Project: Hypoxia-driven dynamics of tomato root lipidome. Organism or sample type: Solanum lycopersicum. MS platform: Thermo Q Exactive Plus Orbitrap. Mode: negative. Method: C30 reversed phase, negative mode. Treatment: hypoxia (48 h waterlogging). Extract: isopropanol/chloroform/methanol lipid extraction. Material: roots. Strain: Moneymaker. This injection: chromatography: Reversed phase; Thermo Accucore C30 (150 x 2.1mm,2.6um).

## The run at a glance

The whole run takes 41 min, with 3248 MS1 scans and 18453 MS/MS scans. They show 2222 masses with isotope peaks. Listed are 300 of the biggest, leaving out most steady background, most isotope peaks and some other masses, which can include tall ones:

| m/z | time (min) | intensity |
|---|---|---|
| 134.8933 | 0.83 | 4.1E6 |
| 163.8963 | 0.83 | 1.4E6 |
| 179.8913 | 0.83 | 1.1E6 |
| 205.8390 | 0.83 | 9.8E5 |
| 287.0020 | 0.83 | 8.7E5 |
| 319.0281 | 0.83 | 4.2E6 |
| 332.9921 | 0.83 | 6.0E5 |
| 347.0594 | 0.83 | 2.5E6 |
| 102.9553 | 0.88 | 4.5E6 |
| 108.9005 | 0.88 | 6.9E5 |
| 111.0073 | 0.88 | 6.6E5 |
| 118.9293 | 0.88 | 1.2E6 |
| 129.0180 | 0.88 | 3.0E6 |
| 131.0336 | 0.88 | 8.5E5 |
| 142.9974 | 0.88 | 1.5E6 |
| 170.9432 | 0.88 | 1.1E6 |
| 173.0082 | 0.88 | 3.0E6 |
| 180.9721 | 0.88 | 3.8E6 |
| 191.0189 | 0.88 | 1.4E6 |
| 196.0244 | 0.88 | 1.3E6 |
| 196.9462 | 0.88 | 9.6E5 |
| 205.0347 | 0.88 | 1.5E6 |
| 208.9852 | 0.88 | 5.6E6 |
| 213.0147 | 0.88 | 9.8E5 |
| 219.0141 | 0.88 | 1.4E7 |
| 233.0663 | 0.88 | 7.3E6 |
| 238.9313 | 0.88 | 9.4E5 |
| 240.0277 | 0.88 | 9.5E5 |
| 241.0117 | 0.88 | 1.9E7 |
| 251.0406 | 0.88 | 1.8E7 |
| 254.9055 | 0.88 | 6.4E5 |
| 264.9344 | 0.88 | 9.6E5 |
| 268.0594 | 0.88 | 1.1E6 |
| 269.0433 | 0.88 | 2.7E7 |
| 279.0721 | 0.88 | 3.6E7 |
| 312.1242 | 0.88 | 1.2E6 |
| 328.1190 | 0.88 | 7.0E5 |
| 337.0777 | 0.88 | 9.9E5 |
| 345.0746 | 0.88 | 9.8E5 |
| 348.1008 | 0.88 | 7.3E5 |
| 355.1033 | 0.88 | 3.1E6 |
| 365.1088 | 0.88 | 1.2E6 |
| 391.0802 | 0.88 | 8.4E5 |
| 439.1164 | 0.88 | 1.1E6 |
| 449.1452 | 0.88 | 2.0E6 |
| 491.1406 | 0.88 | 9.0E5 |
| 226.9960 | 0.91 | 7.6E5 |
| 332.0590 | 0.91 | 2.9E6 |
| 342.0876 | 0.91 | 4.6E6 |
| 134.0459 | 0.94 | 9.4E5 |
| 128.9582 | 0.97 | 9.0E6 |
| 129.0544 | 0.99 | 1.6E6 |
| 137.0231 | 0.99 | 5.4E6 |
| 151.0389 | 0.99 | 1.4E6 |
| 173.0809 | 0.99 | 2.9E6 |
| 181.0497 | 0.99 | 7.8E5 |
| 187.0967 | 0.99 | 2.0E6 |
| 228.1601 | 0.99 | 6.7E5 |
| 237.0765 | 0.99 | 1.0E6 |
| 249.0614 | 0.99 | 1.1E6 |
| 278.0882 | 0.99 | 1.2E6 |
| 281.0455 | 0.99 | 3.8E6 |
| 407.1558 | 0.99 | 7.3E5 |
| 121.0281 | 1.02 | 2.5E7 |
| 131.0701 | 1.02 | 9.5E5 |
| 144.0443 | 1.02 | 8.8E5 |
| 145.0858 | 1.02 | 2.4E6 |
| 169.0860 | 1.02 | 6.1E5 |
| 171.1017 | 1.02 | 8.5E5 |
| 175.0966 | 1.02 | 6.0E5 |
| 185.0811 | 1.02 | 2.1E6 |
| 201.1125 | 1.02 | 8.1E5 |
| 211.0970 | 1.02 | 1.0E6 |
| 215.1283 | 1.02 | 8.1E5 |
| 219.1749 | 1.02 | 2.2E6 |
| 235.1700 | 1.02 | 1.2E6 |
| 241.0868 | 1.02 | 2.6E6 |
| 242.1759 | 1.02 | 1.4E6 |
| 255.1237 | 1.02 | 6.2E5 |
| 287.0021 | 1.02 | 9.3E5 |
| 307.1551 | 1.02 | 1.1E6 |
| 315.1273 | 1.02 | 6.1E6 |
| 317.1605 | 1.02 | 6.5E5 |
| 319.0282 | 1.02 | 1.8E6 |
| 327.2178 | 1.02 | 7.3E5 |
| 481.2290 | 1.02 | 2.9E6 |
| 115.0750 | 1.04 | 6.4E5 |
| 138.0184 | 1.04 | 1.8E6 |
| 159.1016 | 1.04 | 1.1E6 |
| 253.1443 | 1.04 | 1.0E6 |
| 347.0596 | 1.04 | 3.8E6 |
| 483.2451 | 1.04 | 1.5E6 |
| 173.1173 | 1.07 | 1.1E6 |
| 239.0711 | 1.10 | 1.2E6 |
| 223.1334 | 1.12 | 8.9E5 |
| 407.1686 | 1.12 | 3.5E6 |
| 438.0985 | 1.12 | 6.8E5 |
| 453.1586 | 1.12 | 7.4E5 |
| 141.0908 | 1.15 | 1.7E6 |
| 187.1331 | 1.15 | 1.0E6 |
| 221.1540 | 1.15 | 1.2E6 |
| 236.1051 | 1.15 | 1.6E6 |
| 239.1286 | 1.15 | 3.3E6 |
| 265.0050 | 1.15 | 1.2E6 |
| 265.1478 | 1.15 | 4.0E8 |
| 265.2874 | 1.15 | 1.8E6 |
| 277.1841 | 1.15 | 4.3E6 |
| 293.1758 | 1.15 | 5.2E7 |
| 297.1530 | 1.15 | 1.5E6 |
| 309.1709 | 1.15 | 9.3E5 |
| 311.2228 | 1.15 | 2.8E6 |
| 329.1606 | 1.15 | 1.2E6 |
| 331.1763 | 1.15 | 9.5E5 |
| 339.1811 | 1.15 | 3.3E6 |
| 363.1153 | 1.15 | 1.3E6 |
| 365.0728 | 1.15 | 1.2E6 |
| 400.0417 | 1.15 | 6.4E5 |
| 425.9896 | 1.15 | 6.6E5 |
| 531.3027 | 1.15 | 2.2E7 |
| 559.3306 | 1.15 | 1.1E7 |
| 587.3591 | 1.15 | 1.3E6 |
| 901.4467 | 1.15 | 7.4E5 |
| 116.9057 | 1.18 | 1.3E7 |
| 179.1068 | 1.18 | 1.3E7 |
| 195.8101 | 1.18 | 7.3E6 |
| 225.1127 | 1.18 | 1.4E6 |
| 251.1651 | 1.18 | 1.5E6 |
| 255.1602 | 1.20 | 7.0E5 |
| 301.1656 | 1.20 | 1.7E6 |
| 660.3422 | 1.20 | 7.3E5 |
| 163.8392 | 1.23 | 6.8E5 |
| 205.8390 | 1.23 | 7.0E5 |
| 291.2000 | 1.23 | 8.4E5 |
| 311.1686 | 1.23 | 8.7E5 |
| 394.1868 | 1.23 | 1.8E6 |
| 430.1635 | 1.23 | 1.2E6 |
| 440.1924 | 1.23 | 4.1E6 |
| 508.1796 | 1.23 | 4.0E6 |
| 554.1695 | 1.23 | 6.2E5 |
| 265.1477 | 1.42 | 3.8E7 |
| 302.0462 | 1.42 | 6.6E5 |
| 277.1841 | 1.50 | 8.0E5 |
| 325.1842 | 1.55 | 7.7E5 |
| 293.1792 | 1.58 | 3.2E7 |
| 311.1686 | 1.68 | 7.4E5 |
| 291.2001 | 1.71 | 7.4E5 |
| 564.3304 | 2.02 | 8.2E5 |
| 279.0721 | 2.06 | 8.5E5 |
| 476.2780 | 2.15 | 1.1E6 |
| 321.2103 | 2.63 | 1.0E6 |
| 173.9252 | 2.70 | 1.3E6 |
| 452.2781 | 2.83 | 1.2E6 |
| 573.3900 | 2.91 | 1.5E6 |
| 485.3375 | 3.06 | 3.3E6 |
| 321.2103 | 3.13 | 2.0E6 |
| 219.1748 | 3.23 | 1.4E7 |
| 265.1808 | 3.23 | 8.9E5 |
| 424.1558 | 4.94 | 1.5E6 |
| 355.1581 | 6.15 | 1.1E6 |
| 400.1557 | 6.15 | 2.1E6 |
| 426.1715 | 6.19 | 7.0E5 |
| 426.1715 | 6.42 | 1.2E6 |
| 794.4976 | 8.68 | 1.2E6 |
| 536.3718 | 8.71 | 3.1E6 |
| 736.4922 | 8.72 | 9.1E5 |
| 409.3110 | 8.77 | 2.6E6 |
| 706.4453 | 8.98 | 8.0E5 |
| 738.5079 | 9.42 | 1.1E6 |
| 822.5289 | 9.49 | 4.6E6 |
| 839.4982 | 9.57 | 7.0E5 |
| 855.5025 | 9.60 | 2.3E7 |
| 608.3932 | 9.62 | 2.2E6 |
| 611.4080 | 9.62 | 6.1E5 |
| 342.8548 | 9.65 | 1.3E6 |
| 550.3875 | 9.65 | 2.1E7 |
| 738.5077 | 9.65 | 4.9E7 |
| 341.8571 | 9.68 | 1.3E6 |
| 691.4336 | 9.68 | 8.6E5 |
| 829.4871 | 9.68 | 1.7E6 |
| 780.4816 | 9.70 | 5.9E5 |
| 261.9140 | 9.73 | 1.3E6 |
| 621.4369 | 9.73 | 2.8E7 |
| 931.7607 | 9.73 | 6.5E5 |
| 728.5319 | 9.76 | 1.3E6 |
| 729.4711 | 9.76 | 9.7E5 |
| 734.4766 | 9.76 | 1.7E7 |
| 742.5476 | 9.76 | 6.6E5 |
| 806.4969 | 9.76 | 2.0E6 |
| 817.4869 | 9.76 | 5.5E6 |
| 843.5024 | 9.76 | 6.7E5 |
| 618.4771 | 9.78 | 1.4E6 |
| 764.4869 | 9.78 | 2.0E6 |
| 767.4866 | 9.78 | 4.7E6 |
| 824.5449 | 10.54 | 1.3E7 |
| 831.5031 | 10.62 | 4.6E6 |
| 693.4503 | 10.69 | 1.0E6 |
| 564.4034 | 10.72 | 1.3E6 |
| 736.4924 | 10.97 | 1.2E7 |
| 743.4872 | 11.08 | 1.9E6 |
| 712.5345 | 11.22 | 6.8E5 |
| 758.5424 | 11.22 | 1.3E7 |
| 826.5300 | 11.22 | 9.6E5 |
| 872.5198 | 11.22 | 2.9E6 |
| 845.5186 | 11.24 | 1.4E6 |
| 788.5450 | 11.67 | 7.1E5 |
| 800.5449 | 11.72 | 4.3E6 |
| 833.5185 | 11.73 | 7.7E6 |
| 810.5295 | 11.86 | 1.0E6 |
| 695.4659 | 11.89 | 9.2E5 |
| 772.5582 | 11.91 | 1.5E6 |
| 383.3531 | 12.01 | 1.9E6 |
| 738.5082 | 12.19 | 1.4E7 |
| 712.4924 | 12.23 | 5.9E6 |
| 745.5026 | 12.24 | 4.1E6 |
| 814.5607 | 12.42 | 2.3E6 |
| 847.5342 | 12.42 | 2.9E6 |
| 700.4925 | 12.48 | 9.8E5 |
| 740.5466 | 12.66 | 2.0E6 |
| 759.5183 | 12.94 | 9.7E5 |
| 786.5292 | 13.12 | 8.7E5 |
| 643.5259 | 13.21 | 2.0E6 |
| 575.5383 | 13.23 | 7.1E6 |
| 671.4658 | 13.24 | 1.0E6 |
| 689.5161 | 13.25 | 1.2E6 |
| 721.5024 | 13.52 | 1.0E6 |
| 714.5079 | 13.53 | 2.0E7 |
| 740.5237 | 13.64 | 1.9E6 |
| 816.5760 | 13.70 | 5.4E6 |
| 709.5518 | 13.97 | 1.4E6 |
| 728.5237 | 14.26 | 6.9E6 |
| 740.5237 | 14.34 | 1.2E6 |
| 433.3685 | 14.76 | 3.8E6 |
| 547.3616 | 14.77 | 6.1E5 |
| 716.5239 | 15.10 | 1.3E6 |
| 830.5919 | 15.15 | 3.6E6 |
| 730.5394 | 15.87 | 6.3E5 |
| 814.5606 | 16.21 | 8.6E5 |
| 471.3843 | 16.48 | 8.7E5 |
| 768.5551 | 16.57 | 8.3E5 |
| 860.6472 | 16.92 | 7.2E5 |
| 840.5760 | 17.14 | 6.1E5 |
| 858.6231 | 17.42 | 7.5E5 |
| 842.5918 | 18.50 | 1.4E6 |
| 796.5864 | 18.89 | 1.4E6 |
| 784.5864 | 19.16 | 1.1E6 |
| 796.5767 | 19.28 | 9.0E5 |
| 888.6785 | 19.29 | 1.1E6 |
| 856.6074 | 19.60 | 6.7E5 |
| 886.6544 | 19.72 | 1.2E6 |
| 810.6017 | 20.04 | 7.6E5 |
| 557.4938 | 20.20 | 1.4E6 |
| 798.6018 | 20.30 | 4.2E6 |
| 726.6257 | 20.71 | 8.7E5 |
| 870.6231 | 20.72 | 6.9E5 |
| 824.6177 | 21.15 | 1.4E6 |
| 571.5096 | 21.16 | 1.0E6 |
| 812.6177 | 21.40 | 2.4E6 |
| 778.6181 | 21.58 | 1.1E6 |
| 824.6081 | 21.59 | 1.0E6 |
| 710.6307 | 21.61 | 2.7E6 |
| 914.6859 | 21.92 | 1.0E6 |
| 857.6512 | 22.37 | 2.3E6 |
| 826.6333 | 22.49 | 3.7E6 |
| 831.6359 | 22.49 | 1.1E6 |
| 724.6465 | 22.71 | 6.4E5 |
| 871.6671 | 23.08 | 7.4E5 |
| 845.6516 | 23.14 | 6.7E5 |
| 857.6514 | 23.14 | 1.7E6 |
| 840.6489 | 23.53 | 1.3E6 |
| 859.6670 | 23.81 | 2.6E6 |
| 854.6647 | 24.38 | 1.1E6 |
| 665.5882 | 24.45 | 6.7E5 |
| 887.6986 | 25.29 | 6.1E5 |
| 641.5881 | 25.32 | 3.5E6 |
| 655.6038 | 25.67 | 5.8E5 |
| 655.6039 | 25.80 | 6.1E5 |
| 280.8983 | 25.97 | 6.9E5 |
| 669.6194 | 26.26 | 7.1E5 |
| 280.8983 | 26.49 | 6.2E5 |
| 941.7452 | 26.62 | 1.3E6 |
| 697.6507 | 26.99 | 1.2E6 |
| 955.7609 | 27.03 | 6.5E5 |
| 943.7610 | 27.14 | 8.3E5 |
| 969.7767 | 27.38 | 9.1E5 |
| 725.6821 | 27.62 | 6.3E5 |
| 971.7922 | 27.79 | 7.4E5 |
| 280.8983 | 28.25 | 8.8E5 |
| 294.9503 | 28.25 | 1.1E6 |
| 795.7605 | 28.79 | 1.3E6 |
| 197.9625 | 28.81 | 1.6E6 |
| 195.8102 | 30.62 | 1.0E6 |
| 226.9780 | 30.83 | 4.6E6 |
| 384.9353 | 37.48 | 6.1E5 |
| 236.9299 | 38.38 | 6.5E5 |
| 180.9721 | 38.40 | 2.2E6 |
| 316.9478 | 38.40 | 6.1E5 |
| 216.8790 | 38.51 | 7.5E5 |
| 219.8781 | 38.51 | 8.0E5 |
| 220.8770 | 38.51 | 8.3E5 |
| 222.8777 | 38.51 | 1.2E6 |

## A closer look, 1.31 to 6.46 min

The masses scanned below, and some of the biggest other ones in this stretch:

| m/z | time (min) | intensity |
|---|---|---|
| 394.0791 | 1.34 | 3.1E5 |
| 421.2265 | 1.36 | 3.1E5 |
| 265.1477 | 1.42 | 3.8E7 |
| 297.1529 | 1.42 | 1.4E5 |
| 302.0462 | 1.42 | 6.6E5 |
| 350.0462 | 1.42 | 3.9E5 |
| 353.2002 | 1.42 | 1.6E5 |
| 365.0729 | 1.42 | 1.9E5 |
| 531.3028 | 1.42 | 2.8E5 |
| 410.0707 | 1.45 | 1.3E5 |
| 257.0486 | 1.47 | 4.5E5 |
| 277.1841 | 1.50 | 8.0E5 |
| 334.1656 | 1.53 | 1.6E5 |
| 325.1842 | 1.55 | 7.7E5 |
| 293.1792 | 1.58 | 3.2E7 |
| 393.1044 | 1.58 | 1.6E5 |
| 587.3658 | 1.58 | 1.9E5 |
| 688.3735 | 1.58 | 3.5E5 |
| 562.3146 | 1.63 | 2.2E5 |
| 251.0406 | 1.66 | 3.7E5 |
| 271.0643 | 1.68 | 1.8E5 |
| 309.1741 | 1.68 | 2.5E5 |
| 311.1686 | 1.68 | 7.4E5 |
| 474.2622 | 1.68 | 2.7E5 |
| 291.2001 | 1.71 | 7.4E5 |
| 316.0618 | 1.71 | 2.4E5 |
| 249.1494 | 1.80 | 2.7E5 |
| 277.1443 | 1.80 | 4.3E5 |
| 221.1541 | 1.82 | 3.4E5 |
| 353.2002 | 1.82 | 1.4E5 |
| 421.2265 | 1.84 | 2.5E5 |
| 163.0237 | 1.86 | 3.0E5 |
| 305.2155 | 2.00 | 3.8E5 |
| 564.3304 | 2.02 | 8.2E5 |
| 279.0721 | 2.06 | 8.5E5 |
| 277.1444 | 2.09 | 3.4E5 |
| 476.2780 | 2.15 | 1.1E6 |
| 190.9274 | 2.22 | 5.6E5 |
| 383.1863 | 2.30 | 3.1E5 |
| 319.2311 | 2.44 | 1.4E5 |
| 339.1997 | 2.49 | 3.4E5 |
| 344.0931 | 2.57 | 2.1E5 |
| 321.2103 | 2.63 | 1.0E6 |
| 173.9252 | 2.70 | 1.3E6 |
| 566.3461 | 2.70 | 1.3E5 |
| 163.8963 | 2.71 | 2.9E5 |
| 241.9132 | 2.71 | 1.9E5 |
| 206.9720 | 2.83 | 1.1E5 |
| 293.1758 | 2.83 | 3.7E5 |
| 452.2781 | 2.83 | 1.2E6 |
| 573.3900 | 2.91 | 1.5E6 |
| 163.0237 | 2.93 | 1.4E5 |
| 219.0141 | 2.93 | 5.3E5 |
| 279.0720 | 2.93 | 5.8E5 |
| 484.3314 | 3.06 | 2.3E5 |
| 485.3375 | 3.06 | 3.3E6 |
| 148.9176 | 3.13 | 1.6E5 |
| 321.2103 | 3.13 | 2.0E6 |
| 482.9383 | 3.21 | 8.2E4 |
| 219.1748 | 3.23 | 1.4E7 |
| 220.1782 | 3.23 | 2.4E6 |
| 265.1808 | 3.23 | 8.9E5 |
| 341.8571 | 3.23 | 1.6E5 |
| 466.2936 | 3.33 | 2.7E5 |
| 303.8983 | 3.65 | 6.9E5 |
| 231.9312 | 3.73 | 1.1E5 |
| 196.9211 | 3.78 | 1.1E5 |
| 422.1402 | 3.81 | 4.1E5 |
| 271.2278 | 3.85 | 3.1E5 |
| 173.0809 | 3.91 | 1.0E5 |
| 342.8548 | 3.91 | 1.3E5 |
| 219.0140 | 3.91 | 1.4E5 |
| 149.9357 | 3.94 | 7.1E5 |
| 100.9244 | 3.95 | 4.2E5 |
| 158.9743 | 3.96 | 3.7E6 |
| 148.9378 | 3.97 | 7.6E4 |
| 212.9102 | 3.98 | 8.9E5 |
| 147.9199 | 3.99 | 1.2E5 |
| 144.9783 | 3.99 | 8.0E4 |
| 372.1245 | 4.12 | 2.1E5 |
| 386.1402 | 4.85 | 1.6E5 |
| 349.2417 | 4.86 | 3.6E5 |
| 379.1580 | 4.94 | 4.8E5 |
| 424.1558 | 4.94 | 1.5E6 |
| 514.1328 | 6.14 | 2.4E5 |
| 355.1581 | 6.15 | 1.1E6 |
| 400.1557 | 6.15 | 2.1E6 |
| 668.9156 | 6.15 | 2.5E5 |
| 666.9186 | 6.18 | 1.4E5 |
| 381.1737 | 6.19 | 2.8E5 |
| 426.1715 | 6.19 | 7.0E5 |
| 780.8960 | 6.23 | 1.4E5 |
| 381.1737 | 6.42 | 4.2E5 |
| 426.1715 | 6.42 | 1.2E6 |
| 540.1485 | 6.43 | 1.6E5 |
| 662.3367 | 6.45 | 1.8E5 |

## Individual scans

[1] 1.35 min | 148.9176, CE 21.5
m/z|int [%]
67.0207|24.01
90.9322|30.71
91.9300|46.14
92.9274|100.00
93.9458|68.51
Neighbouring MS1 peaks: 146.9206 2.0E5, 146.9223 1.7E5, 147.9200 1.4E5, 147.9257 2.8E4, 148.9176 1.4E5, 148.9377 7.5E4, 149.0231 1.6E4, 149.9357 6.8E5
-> Reads as inorganic or metal-containing ion. A better scan would help confirm this. (p = 0.78)

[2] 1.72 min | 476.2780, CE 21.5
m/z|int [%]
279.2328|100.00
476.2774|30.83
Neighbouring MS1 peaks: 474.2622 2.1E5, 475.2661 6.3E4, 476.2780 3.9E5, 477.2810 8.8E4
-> lysophosphatidylethanolamine; LPE 18:2; C23H44NO7P; [M-H]-.
Assigned peaks: 279.2328 C18H31O2- (C5H12NO5P lost); 476.2774 C23H43NO7P- precursor

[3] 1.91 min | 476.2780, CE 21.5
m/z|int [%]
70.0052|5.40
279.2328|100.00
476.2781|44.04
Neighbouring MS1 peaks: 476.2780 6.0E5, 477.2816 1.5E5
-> lysophosphatidylethanolamine; LPE 18:2; C23H44NO7P; [M-H]-.
Assigned peaks: 279.2328 C18H31O2- (C5H12NO5P lost); 476.2781 C23H43NO7P- precursor

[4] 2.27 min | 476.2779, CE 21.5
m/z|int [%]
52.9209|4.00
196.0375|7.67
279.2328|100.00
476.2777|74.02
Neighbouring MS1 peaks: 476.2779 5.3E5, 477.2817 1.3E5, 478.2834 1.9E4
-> C23H43NO7P-; most likely C23H44NO7P as [M-H]-. No structure assigned. (p = 1.00). Class: Glycerophospholipids.
Assigned peaks: 196.0375 C5H11NO5P-; 279.2328 C18H31O2- (C5H12NO5P lost); 476.2777 C23H43NO7P- precursor

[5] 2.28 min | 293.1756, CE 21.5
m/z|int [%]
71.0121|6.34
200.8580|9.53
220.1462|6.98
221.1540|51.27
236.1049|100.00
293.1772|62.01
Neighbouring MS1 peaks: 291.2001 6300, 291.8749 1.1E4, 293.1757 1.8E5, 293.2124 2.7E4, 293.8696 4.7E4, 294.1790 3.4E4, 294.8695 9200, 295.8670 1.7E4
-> Composition C17H25O4-; not identified further. (p = 1.00).
Assigned peaks: 221.1540 C14H21O2- (C3H4O2 lost); 236.1049 C13H16O4-•; 293.1772 C17H25O4- precursor

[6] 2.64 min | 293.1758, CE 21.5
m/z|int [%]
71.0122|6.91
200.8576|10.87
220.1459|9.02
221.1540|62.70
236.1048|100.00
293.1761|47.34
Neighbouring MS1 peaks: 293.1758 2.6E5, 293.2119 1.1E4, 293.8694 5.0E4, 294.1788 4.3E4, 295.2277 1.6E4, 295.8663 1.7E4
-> C17H25O4-; most likely C17H26O4 as [M-H]-. No structure assigned. (p = 0.98).
Assigned peaks: 221.1540 C14H21O2- (C3H4O2 lost); 236.1048 C13H16O4-•; 293.1761 C17H25O4- precursor
Structure candidates for C17H26O4 [M-H]-, most likely first: 37% CC(C)(C)C1=CC(O)(CCC(=O)O)C=C(C(C)(C)C)C1=O; 4% CCOC(=O)C1=CC(O)(C(C)(C)C)C(=O)C(C(C)(C)C)=C1; 4% (3,5-ditert-butyl-4-hydroxyphenyl) 3-hydroxypropanoate, CC(C)(C)c1cc(OC(=O)CCO)cc(C(C)(C)C)c1O; 55% none of these

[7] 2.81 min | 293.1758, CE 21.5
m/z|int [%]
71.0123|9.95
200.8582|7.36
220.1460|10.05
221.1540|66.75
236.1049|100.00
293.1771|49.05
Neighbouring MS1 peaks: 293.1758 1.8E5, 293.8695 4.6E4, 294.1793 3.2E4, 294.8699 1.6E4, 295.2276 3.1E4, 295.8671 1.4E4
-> C17H25O4-; most likely C17H26O4 as [M-H]-. No structure assigned. (p = 0.99).
Assigned peaks: 220.1460 C14H20O2-•; 221.1540 C14H21O2- (C3H4O2 lost); 236.1049 C13H16O4-•; 293.1771 C17H25O4- precursor
Structure candidates for C17H26O4 [M-H]-, most likely first: 37% CC(C)(C)C1=CC(O)(CCC(=O)O)C=C(C(C)(C)C)C1=O; 4% CCOC(=O)C1=CC(O)(C(C)(C)C)C(=O)C(C(C)(C)C)=C1; 4% (3,5-ditert-butyl-4-hydroxyphenyl) 3-hydroxypropanoate, CC(C)(C)c1cc(OC(=O)CCO)cc(C(C)(C)C)c1O; 55% none of these

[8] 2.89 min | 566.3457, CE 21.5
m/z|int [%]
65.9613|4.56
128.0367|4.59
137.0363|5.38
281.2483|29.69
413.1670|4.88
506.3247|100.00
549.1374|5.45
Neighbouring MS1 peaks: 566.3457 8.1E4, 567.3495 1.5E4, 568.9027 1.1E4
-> Fragments are those of a lysophosphatidylcholine. Mass fits LPC 18:1, C26H52NO7P, as [M+HCOO]-.
Assigned peaks: 137.0363 C4H10O3P-; 281.2483 C18H33O2-; 506.3247 C25H49NO7P- (C2H4O2 lost)

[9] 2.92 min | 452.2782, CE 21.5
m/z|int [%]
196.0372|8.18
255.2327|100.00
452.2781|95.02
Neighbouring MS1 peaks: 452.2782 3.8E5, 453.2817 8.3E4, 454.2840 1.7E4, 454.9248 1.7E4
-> Lipid: LPE 16:0 (C21H44NO7P, [M-H]-).
Assigned peaks: 196.0372 C5H11NO5P-; 255.2327 C16H31O2- (C5H12NO5P lost); 452.2781 C21H43NO7P- precursor

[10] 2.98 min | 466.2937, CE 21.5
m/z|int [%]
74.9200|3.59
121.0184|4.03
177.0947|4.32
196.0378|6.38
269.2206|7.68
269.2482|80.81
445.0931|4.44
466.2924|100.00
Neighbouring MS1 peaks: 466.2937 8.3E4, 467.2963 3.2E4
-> Level 3: LPE 17:0 | C22H46NO7P | [M-H]-. The spectrum gives chain length, not branching or attachment site.
Assigned peaks: 196.0378 C5H11NO5P-; 269.2482 C17H33O2- (C5H12NO5P lost); 466.2924 C22H45NO7P- precursor

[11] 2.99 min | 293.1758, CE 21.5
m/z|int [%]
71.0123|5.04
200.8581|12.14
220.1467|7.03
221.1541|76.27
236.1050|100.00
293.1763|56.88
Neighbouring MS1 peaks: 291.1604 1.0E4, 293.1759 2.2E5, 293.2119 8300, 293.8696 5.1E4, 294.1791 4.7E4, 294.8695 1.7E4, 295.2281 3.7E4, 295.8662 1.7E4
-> Composition C17H25O4-; not identified further. (p = 1.00).
Assigned peaks: 221.1541 C14H21O2- (C3H4O2 lost); 236.1050 C13H16O4-•; 293.1763 C17H25O4- precursor

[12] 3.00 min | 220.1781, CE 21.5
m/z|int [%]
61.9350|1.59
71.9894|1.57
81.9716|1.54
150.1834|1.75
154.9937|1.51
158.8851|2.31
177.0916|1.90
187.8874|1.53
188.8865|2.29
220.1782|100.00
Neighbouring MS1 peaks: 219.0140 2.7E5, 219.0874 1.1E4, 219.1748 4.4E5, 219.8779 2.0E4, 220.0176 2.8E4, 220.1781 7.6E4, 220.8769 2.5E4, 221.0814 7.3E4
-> Reads as inorganic or metal-containing ion. A better scan would help confirm this. (p = 0.78)

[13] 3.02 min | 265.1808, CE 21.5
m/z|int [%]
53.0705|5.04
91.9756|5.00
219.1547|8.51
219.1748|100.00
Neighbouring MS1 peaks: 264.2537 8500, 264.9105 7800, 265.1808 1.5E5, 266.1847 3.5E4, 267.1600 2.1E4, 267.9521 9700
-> Composition C16H25O3-; not identified further. (p = 0.96).
Assigned peaks: 219.1748 C15H23O- (CH2O2 lost)

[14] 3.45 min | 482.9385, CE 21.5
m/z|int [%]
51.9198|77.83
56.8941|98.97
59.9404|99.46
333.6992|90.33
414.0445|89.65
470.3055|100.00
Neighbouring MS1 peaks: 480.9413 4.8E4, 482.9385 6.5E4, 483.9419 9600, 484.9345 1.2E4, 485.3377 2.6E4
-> Reads as inorganic or metal-containing ion. (p = 0.65)

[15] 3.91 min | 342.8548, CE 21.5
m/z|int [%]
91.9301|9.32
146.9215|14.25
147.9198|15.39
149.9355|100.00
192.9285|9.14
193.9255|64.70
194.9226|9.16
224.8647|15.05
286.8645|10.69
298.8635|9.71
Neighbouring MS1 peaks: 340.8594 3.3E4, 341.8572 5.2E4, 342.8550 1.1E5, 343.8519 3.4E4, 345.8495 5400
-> Reads as inorganic or metal-containing ion. (p = 0.80)

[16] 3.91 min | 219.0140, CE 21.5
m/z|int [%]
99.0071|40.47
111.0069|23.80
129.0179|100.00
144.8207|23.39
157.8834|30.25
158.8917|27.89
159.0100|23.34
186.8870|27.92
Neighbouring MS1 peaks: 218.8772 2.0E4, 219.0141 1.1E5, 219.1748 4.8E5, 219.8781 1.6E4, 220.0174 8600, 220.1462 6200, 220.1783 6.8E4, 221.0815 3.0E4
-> Tentative composition C7H7O8-. The spectrum may be mixed.

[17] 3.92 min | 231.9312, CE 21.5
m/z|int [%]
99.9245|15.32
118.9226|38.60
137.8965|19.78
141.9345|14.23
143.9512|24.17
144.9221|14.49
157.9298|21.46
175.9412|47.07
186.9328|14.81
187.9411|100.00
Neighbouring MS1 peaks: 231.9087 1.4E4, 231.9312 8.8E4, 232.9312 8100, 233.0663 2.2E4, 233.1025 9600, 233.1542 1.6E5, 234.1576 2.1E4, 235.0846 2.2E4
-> Reads as inorganic or metal-containing ion. (p = 0.80)

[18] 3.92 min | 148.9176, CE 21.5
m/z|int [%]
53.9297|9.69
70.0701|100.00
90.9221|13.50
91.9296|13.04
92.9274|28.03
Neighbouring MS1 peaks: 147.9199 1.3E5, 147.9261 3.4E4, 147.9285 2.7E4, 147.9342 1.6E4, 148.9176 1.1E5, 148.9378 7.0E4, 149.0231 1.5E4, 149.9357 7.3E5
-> Reads as inorganic or metal-containing ion. A better scan would help confirm this. (p = 0.78)

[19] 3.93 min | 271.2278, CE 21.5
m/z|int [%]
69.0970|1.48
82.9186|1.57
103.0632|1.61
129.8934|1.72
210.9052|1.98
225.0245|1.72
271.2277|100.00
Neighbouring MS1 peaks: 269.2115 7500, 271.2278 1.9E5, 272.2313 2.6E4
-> Composition C16H31O3-; not identified further. A better scan would help confirm this.

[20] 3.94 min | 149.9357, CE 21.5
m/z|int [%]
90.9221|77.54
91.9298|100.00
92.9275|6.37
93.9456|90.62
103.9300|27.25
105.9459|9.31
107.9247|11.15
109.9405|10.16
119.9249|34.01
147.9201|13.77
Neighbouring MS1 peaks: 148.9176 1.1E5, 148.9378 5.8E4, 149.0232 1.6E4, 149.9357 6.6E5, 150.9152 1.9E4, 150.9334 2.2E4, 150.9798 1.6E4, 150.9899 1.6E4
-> Reads as inorganic or metal-containing ion. (p = 0.80)

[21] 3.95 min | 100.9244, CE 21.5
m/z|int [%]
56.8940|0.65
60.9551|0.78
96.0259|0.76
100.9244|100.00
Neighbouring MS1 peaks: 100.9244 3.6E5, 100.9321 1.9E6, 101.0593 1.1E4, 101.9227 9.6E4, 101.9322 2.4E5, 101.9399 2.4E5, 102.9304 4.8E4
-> Reads as inorganic or metal-containing ion. A better scan would help confirm this. (p = 0.78) The spectrum may be mixed.

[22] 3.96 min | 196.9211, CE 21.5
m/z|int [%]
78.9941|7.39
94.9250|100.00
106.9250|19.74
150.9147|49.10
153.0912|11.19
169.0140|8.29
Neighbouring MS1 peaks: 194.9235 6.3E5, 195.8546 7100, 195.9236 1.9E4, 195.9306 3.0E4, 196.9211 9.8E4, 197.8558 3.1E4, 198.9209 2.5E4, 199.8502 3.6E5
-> Reads as inorganic or metal-containing ion. A better scan would help confirm this. (p = 0.78)

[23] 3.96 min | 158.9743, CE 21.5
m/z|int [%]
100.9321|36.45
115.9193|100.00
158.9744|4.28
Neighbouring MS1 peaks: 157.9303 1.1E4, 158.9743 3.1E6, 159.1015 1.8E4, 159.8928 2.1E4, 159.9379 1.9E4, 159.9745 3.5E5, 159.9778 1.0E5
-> Reads as inorganic or metal-containing ion. (p = 0.80)

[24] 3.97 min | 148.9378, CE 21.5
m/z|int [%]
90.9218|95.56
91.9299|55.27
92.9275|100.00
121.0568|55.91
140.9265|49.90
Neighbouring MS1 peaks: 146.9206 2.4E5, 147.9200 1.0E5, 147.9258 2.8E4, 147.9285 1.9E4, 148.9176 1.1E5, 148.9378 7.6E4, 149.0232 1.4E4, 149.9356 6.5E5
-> Reads as inorganic or metal-containing ion. (p = 0.65) The spectrum may be mixed.

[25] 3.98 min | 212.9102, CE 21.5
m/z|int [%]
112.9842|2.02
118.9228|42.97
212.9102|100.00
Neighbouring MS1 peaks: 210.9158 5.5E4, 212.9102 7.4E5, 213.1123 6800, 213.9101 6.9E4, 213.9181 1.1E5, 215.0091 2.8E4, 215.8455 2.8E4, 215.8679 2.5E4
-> Reads as inorganic or metal-containing ion. (p = 0.80)

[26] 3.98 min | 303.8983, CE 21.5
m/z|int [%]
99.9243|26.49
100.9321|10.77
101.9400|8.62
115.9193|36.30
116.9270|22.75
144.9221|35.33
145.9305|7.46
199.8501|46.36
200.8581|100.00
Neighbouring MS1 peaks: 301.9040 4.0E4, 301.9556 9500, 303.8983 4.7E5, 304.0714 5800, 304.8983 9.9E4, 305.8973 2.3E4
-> Reads as inorganic or metal-containing ion. (p = 0.80)

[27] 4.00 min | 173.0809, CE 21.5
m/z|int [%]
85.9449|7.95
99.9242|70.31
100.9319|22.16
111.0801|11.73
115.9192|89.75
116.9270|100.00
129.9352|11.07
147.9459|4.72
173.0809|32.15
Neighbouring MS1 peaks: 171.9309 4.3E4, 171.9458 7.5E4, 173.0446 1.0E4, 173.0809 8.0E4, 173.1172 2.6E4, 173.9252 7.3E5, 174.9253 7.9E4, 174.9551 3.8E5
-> Reads as inorganic or metal-containing ion. (p = 0.80)

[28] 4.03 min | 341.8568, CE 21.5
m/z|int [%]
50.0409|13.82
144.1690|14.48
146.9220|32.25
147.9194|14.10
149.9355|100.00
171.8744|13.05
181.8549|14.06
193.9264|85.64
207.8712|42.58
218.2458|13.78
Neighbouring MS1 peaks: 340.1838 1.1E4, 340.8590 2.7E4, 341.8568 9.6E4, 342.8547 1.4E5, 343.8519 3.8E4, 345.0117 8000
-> Reads as inorganic or metal-containing ion. (p = 0.80)

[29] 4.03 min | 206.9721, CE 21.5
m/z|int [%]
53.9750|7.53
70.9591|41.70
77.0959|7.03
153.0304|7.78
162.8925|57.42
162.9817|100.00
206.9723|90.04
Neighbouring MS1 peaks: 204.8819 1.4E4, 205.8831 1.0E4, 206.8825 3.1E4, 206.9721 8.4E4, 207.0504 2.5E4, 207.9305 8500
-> Reads as inorganic or metal-containing ion. A better scan would help confirm this. (p = 0.78)

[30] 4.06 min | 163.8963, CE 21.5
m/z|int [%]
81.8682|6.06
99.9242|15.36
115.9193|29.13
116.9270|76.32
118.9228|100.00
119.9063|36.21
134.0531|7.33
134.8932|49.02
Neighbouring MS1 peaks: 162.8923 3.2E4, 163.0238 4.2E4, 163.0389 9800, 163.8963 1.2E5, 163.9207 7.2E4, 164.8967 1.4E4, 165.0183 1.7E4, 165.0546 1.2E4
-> Reads as inorganic or metal-containing ion. (p = 0.80)

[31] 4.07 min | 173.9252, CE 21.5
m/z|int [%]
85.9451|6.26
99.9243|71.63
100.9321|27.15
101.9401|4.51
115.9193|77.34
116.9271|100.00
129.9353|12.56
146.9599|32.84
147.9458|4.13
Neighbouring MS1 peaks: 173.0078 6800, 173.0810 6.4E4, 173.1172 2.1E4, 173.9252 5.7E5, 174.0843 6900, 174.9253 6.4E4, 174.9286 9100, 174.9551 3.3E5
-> Reads as inorganic or metal-containing ion. (p = 0.80)

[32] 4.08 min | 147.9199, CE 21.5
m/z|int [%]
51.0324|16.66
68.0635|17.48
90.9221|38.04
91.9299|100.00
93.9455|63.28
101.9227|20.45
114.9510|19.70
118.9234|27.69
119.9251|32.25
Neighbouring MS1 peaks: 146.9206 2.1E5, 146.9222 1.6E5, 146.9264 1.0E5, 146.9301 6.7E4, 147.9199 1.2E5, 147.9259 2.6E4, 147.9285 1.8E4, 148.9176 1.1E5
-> Reads as inorganic or metal-containing ion. (p = 0.80)

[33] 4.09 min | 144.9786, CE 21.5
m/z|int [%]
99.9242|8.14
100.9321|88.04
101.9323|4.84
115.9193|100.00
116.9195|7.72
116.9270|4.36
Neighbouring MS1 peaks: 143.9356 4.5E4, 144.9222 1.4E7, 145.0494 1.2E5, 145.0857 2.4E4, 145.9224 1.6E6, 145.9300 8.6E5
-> Reads as inorganic or metal-containing ion. (p = 0.80) The spectrum may be mixed.

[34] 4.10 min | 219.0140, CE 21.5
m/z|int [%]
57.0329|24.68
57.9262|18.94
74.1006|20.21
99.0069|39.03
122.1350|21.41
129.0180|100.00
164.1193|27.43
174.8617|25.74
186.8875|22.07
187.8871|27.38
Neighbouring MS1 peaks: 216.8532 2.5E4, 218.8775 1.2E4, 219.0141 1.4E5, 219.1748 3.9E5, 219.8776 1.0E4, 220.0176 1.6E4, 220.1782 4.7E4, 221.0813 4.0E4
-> Tentative composition C7H7O8-. A better scan would help confirm this. The spectrum may be mixed.

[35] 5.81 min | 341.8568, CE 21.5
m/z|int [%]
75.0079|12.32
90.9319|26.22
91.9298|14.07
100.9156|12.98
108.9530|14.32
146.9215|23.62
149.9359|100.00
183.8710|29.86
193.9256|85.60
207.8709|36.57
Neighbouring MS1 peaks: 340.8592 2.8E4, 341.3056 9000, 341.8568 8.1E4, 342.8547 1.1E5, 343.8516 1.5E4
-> Reads as inorganic or metal-containing ion. (p = 0.80)

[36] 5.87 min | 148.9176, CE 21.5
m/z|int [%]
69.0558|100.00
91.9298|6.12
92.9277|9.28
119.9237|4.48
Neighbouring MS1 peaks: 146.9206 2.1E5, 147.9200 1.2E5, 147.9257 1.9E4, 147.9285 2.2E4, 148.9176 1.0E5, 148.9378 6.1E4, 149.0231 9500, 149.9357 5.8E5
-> Reads as inorganic or metal-containing ion. A better scan would help confirm this. (p = 0.78)

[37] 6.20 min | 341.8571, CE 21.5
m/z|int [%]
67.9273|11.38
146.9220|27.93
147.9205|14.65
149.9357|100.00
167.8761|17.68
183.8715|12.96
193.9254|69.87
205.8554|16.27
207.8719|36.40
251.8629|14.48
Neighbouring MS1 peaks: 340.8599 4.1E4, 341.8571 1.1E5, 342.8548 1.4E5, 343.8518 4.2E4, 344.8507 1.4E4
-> Reads as inorganic or metal-containing ion. (p = 0.80)

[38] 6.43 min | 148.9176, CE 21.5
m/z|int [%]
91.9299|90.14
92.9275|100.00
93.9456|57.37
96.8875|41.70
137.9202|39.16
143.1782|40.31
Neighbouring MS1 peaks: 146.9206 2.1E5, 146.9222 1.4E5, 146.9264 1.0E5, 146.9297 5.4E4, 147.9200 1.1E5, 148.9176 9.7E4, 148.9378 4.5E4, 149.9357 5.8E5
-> Reads as inorganic or metal-containing ion. A better scan would help confirm this. (p = 0.78)

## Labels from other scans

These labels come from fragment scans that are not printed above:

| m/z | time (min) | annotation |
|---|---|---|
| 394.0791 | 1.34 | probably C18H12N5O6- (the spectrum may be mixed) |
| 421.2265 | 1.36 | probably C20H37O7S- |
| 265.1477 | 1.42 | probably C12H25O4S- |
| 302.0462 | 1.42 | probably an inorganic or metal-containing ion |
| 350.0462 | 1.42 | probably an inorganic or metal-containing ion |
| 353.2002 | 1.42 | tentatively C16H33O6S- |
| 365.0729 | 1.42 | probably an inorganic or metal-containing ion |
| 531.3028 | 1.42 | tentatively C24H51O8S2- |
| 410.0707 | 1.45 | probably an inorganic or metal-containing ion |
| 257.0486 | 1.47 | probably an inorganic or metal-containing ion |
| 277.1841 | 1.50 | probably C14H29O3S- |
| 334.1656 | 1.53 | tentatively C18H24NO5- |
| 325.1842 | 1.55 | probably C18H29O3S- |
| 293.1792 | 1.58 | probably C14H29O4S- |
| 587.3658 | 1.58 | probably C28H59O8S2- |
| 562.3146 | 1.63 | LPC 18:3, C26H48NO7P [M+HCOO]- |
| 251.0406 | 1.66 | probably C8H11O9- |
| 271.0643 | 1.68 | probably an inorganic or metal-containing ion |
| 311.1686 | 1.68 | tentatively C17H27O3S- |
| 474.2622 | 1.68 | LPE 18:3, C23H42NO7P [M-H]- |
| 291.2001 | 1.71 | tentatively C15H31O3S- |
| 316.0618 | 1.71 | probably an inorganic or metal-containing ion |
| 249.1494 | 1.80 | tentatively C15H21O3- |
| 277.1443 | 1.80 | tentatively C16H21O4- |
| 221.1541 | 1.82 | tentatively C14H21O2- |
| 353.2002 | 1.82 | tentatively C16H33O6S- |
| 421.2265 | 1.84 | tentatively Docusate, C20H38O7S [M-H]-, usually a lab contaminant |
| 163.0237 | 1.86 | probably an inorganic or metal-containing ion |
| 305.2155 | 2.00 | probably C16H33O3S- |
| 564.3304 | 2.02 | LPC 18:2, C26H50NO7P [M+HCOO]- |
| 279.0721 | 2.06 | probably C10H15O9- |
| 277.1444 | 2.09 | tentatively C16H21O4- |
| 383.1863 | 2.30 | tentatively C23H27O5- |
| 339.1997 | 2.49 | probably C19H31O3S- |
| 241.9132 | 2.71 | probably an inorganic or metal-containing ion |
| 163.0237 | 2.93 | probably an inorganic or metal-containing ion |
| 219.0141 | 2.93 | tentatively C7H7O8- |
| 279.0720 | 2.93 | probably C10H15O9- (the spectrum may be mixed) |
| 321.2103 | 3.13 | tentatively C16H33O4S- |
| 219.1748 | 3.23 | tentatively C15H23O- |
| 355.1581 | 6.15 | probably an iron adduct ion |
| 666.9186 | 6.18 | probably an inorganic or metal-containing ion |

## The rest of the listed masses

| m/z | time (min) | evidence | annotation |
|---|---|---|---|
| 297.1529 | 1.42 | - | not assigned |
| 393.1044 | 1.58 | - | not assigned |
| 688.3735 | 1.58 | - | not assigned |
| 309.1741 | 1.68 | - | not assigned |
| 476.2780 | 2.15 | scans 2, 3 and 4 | LPE 18:2, C23H44NO7P [M-H]- |
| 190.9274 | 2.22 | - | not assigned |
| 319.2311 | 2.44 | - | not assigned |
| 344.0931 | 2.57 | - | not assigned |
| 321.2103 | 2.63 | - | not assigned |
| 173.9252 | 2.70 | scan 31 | probably an inorganic or metal-containing ion |
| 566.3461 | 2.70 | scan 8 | LPC 18:1, C26H52NO7P [M+HCOO]- |
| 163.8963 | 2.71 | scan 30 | probably an inorganic or metal-containing ion |
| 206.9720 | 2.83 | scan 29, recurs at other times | probably an inorganic or metal-containing ion (perhaps background, or a peak's tail) |
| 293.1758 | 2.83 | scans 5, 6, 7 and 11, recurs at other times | probably C17H26O4 [M-H]- (perhaps background, or a peak's tail) |
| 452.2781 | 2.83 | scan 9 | LPE 16:0, C21H44NO7P [M-H]- |
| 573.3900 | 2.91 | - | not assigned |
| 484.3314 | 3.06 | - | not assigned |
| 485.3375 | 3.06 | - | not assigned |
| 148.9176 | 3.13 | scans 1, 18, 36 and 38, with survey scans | probably an isotope peak of 146.9206 |
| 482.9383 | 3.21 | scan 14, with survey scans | probably an isotope peak of 480.9413 |
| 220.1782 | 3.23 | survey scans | probably an isotope peak of 219.1748 |
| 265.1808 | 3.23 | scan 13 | C16H25O3- |
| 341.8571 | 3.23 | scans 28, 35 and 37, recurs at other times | probably an inorganic or metal-containing ion (perhaps background, or a peak's tail) |
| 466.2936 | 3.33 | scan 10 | LPE 17:0, C22H46NO7P [M-H]- |
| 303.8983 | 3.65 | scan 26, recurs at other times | probably an inorganic or metal-containing ion (perhaps background, or a peak's tail) |
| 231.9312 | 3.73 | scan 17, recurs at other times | probably an inorganic or metal-containing ion (perhaps background, or a peak's tail) |
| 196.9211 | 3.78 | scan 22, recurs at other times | probably an inorganic or metal-containing ion (perhaps background, or a peak's tail) |
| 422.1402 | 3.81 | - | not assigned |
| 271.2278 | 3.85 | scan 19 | probably C16H31O3- |
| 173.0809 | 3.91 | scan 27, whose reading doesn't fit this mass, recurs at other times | not assigned (perhaps background, or a peak's tail) |
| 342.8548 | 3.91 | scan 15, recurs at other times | probably an inorganic or metal-containing ion (perhaps background, or a peak's tail) |
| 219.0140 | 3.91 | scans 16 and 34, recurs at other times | tentatively C7H7O8- (the spectrum may be mixed) (perhaps background, or a peak's tail) |
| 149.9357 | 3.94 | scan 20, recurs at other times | probably an inorganic or metal-containing ion (perhaps background, or a peak's tail) |
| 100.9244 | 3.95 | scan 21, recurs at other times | probably an inorganic or metal-containing ion (perhaps background, or a peak's tail) |
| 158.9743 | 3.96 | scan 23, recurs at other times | probably an inorganic or metal-containing ion (perhaps background, or a peak's tail) |
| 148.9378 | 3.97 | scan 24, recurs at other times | probably an inorganic or metal-containing ion (perhaps background, or a peak's tail) |
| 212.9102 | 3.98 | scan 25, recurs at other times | probably an inorganic or metal-containing ion (perhaps background, or a peak's tail) |
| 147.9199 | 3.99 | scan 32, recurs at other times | probably an inorganic or metal-containing ion (perhaps background, or a peak's tail) |
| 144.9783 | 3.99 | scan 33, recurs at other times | probably an inorganic or metal-containing ion (perhaps background, or a peak's tail) |
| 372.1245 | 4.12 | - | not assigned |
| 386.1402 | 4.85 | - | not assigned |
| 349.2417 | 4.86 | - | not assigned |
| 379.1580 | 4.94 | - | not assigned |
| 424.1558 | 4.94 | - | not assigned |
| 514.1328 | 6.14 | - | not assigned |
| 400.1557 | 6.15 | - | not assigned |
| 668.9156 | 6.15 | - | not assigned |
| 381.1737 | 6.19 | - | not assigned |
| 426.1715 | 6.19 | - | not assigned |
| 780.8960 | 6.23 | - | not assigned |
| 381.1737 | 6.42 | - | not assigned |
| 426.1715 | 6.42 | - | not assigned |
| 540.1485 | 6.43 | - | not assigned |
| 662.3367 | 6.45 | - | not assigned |